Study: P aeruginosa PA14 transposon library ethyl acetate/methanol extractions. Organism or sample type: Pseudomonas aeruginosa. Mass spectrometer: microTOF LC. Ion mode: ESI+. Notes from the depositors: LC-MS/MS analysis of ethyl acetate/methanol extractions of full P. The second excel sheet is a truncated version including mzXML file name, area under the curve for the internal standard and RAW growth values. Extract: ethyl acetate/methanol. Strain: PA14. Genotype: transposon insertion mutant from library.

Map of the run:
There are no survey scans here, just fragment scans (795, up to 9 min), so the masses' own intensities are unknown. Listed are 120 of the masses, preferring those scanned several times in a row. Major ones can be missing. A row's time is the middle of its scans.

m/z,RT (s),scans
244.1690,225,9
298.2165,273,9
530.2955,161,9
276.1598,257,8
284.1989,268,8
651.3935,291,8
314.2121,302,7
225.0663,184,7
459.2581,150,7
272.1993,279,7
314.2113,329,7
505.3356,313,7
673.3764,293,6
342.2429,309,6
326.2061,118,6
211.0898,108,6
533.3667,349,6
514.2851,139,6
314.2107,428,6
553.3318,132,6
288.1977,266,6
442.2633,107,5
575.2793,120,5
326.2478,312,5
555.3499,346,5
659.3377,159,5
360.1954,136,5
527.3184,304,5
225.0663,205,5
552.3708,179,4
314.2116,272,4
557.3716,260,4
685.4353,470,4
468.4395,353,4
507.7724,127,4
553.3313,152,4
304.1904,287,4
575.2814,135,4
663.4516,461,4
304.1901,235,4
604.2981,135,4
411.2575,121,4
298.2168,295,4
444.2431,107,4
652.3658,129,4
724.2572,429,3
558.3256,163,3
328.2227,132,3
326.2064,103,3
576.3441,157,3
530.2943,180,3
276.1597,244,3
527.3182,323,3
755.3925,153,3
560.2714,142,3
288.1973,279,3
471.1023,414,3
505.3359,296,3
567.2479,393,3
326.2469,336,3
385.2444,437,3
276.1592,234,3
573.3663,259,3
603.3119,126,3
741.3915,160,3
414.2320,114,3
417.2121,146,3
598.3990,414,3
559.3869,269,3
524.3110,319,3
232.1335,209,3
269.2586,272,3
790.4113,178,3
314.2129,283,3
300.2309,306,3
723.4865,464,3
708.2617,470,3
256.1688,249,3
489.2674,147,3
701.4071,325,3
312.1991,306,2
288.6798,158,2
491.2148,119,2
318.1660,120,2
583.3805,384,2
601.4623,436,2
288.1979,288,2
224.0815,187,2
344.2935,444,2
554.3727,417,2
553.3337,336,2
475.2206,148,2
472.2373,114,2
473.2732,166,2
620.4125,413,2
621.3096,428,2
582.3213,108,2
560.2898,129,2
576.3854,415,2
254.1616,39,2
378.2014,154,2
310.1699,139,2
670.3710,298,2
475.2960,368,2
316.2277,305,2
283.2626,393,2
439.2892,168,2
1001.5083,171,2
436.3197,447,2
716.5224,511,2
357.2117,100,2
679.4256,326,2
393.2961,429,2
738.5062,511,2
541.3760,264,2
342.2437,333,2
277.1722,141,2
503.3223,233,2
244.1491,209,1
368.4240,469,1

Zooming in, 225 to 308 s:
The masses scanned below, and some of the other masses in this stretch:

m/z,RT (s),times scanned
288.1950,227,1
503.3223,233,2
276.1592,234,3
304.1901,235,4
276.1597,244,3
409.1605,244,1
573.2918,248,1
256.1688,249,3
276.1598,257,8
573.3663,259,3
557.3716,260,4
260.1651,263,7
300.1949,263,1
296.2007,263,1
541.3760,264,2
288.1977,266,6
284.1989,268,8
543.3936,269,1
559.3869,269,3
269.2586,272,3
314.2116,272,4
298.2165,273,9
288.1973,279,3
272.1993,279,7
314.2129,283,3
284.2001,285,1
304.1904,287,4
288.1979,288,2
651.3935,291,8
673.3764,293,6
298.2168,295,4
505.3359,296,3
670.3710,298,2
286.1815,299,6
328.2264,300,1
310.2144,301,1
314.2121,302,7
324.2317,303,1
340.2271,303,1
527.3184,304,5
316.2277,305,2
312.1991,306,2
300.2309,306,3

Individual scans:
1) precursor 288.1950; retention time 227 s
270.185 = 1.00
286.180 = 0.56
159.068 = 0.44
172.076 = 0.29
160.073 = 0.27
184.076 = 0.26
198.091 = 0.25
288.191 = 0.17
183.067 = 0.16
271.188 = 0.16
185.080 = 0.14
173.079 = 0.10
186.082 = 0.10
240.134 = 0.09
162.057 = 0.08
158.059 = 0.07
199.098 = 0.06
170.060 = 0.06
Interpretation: The ion is C18H26NO2+.

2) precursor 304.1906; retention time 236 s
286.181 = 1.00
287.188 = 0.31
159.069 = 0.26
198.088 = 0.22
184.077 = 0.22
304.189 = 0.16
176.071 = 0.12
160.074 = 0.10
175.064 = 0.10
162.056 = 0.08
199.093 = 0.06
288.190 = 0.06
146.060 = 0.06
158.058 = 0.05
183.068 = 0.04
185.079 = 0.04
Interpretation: Ion formula probably C18H26NO3+. (p = 0.61).
Peak assignments: 286.181 = C18H24NO2+ (loss of H2O) | 176.071 = C10H10NO2+ | 162.056 = C9H8NO2+ | 146.060 = C9H8NO+

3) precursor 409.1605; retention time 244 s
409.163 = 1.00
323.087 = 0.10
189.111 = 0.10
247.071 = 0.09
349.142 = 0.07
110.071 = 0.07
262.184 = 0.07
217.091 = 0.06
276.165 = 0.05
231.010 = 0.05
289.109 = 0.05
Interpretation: Ion formula probably C22H26NaO6+. A better scan would help confirm this. (p = 0.69).
Peak assignments: 409.163 = C22H26NaO6+ precursor | 323.087 = C17H16NaO5+ (loss of C5H10O) | 289.109 = C16H17O5+ | 247.071 = C15H12NaO2+ | 189.111 = C9H17O4+

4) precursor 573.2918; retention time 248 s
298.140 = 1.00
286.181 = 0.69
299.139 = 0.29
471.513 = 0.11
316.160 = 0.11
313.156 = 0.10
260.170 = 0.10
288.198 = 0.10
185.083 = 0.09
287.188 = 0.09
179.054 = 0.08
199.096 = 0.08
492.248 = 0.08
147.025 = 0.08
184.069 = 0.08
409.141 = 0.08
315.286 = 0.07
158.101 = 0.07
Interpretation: Ion C32H42N2NaO6+, likely [2M+Na]+ of C16H21NO3; structure open. (p = 0.77). Class: Quinolines and derivatives. Another ion of the same compound would help confirm this.
Peak assignments: 298.140 = C16H21NNaO3+ | 288.198 = C18H26NO2+ | 185.083 = C9H13O4+ | 179.054 = C6H11O6+ | 147.025 = C3H8NaO5+

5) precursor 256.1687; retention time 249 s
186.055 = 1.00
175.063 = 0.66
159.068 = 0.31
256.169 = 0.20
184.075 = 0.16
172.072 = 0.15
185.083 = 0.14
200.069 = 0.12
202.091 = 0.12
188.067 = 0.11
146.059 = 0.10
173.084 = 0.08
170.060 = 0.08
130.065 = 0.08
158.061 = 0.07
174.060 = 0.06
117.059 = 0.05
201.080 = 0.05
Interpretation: Probably not a sample metabolite as such: calcium adduct ion, CaC13H28O2+. Possibly formed in the source. (p = 0.89)

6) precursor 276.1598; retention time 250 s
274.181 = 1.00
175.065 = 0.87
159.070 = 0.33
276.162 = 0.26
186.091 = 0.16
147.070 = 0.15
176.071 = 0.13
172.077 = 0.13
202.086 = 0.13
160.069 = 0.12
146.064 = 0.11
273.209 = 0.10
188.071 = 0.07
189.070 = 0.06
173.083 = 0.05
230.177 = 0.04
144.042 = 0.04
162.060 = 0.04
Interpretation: Ion C16H22NO3+, likely [M+H]+ of C16H21NO3; structure open.

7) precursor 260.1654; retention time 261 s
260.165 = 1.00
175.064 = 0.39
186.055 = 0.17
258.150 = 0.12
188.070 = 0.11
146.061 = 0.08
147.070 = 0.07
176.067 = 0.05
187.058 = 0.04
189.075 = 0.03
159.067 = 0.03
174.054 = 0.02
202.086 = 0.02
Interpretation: Ion C16H22NO2+, likely [M+H]+ of C16H21NO2; structure open. (p = 0.77).
Candidates for C16H21NO2 [M+H]+, with the chance of each: 2-heptyl-3-hydroxy-4(1H)-Quinolone, CCCCCCCc1nc2ccccc2c(O)c1O (38%) | not listed (62%)
Peak assignments: 260.165 = C16H22NO2+ precursor | 202.086 = C12H12NO2+ (loss of C4H10) | 188.070 = C11H10NO2+ (loss of C5H12) | 174.054 = C10H8NO2+ (loss of C6H14) | 146.061 = C9H8NO+

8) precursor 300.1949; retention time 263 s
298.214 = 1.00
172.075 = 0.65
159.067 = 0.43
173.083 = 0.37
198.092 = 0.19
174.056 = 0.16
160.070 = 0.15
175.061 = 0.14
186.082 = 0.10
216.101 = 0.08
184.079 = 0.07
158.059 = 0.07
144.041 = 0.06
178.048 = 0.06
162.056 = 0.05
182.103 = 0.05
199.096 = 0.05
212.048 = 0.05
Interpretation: Ion C19H26NO2+, likely [M+H]+ of C19H25NO2; structure open. (p = 0.95). Class: Quinolines and derivatives.
Candidates for C19H25NO2 [M+H]+, with the chance of each: 1-hydroxy-3-methyl-2-[(E)-non-2-enyl]quinolin-4-one, CCCCCCC=CCc1c(C)c(=O)c2ccccc2n1O (13%) | CCCCCCCCC=Cc1cc(=O)c2ccccc2n1O (in silico) (10%) | not listed (77%)
Peak assignments: 216.101 = C13H14NO2+ (loss of C6H12) | 198.092 = C13H12NO+ | 174.056 = C10H8NO2+ | 172.075 = C11H10NO+ | 162.056 = C9H8NO2+ | 158.059 = C10H8NO+

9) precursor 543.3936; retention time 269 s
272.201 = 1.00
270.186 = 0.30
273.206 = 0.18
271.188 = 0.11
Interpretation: Ion formula probably C36H51N2O2+. (p = 0.82).
Peak assignments: 272.201 = C18H26NO+ | 270.186 = C18H24NO+

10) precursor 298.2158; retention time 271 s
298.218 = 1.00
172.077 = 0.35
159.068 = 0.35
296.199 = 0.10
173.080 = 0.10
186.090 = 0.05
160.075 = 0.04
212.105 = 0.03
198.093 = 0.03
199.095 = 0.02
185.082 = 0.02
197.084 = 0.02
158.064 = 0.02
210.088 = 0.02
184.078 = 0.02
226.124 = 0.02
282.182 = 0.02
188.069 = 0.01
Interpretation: Tentatively CCCCCCCCC=CCc1cc(=O)c2ccccc2[nH]1 or a related isomer (C20H27NO, [M+H]+). (p = 0.51). Class: Quinolines and derivatives.
Peak assignments: 298.218 = C20H28NO+ precursor | 226.124 = C15H16NO+ (loss of C5H12) | 212.105 = C14H14NO+ (loss of C6H14) | 198.093 = C13H12NO+ | 186.090 = C12H12NO+ | 172.077 = C11H10NO+ | 160.075 = C10H10NO+

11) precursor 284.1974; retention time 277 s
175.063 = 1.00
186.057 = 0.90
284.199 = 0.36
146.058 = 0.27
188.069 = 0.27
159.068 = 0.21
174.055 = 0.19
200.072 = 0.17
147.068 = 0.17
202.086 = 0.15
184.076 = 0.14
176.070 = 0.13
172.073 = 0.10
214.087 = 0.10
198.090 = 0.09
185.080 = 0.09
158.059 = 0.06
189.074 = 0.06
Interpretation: Probably not a sample metabolite as such: calcium adduct ion, CaC13H30N3O+. (p = 0.91)

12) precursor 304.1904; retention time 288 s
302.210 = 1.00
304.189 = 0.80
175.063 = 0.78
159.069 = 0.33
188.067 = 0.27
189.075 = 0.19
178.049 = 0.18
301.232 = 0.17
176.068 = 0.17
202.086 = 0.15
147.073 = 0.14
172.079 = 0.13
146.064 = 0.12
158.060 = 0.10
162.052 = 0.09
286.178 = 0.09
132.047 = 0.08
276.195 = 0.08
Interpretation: The ion is C18H26NO3+.

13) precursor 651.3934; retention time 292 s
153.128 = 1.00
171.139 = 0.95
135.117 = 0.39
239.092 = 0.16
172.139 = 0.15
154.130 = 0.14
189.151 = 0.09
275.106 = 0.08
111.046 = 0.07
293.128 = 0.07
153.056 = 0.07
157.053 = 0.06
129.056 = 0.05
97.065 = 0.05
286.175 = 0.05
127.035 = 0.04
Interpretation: Tentatively Rha-Rha-C10-C10, CCCCCCCC(CC(=O)O)OC(=O)CC(CCCCCCC)OC1OC(C)C(O)C(O)C1OC1OC(C)C(O)C(O)C1O or a related isomer (C32H58O13, [M+H]+). (p = 0.60). Class: Fatty Acyls.
Peak assignments: 275.106 = C19H15O2+ | 239.092 = C12H15O5+ | 171.139 = C10H19O2+ | 153.128 = C10H17O+ | 153.056 = C8H9O3+ | 135.117 = C10H15+ | 129.056 = C6H9O3+ | 97.065 = C6H9O+

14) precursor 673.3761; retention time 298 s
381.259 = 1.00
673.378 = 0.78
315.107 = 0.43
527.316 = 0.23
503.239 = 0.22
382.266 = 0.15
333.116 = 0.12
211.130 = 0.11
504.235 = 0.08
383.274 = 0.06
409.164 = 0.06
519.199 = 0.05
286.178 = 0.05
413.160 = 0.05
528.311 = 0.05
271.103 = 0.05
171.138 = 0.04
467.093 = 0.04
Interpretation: Appears at about the same time as scan 13, and together they fit one molecule, C32H58O13, as [M+H]+ there and [M+Na]+ here. The ion is then C32H58NaO13+.
Candidates for C32H58O13 [M+Na]+, with the chance of each: Rha-Rha-C10-C10, CCCCCCCC(CC(=O)O)OC(=O)CC(CCCCCCC)OC1OC(C)C(O)C(O)C1OC1OC(C)C(O)C(O)C1O (21%) | CCCCCCCC(CC(=O)O)OC(=O)CC(CCCCCCC)OC1OC(C)C(O)C(OC2OC(C)C(O)C(O)C2O)C1O (3%) | not listed (76%)
Peak assignments: 673.378 = C32H58NaO13+ precursor | 527.316 = C26H48NaO9+ | 519.199 = C21H36NaO13+ | 409.164 = C15H30NaO11+ | 383.274 = C20H40NaO5+ | 271.103 = C9H19O9+ | 211.130 = C10H20NaO3+ | 171.138 = C10H19O2+

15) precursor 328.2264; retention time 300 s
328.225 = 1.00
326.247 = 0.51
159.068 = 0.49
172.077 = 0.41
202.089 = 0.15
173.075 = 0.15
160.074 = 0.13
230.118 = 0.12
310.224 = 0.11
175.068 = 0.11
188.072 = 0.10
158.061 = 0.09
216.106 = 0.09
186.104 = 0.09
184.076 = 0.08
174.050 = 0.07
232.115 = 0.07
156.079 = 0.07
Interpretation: Ion formula probably C21H30NO2+. A better scan would help confirm this.

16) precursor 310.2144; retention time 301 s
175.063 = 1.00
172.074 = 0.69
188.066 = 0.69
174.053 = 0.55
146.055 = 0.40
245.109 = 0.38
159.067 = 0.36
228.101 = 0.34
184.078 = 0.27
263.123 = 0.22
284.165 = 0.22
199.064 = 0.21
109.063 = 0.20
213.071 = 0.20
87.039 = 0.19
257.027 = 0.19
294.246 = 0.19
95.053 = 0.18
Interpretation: Ion formula probably C21H28NO+. A better scan would help confirm this. Some main peaks are unassigned, so the spectrum may be mixed.

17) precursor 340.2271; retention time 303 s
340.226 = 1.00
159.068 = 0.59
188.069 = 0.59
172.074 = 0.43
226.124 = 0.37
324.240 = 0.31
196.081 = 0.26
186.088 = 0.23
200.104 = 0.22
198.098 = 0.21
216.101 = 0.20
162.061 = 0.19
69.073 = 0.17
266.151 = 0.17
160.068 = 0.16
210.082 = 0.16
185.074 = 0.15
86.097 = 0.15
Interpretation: Ion formula probably C22H30NO2+. (p = 0.86).
Candidates for C22H29NO2 [M+H]+, with the chance of each: [3-methyl-2-[(E)-non-2-enyl]quinolin-4-yl] propanoate, CCCCCCC=CCc1nc2ccccc2c(OC(=O)CC)c1C (5%) | [3-ethyl-2-[(E)-non-2-enyl]quinolin-4-yl] acetate, CCCCCCC=CCc1nc2ccccc2c(OC(C)=O)c1CC (4%) | [3-methyl-2-[(E)-non-1-enyl]quinolin-4-yl] propanoate, CCCCCCCC=Cc1nc2ccccc2c(OC(=O)CC)c1C (4%) | not listed (87%)
Peak assignments: 340.226 = C22H30NO2+ precursor | 266.151 = C18H20NO+ (loss of C4H10O) | 226.124 = C15H16NO+ | 216.101 = C13H14NO2+ | 188.069 = C11H10NO2+ | 172.074 = C11H10NO+ | 86.097 = C5H12N+

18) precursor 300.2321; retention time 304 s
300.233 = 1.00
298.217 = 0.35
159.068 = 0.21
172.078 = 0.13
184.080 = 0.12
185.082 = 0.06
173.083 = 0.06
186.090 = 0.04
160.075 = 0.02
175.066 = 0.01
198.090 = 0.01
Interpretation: The ion is C20H30NO+.

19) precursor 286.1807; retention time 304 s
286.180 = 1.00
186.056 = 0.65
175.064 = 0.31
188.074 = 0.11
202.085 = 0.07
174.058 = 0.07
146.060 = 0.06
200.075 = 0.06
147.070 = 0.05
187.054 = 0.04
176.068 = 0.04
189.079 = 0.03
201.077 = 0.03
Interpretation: Probably not a sample metabolite as such: calcium adduct ion, CaC15H29NNa+. (p = 0.79)

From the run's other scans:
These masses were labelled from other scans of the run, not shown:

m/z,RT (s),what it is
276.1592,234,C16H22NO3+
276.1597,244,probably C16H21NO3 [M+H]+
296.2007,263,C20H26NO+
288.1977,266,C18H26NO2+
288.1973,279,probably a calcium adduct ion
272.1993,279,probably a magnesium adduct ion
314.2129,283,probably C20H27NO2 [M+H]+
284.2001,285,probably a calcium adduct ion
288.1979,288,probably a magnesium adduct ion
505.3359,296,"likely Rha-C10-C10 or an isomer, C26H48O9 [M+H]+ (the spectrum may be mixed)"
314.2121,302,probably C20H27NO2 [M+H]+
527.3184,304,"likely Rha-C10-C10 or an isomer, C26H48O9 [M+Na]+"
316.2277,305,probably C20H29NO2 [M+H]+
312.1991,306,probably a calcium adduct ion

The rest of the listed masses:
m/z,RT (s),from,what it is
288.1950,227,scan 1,probably C18H26NO2+
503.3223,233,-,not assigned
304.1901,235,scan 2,tentatively C18H26NO3+
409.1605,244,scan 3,tentatively C22H26NaO6+
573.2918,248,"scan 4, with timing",probably [2M+Na]+ of the molecule that gives 276.1597 (C16H21NO3)
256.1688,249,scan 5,probably a calcium adduct ion
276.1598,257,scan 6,probably C16H21NO3 [M+H]+
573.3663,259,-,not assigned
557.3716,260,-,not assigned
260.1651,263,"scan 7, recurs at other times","probably C16H21NO2 [M+H]+ (perhaps background, or a peak's tail)"
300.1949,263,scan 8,probably C19H25NO2 [M+H]+
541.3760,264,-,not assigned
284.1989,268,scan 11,probably a calcium adduct ion
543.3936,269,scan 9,tentatively C36H51N2O2+
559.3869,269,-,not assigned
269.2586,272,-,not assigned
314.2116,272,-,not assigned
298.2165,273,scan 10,"tentatively CCCCCCCCC=CCc1cc(=O)c2ccccc2[nH]1 or an isomer, C20H27NO [M+H]+"
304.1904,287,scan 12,probably C18H26NO3+
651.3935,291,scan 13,"tentatively Rha-Rha-C10-C10 or an isomer, C32H58O13 [M+H]+"
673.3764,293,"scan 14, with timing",probably [M+Na]+ of the molecule that gives 651.3935 (tentatively Rha-Rha-C10-C10 or an isomer)
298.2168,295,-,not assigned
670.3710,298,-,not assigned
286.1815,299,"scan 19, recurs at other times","probably a calcium adduct ion (perhaps background, or a peak's tail)"
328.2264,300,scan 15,tentatively C21H30NO2+
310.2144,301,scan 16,tentatively C21H28NO+ (the spectrum may be mixed)
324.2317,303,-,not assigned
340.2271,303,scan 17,tentatively C22H30NO2+
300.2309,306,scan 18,probably C20H30NO+

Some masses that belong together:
- At 244 s, 2 masses probably come from one molecule, C16H21NO3: 276.1597 [M+H]+ and 573.2918 [2M+Na]+.
- At 291 s, 2 masses probably come from one molecule, tentatively Rha-Rha-C10-C10 or an isomer (C32H58O13): 651.3935 [M+H]+ and 673.3764 [M+Na]+.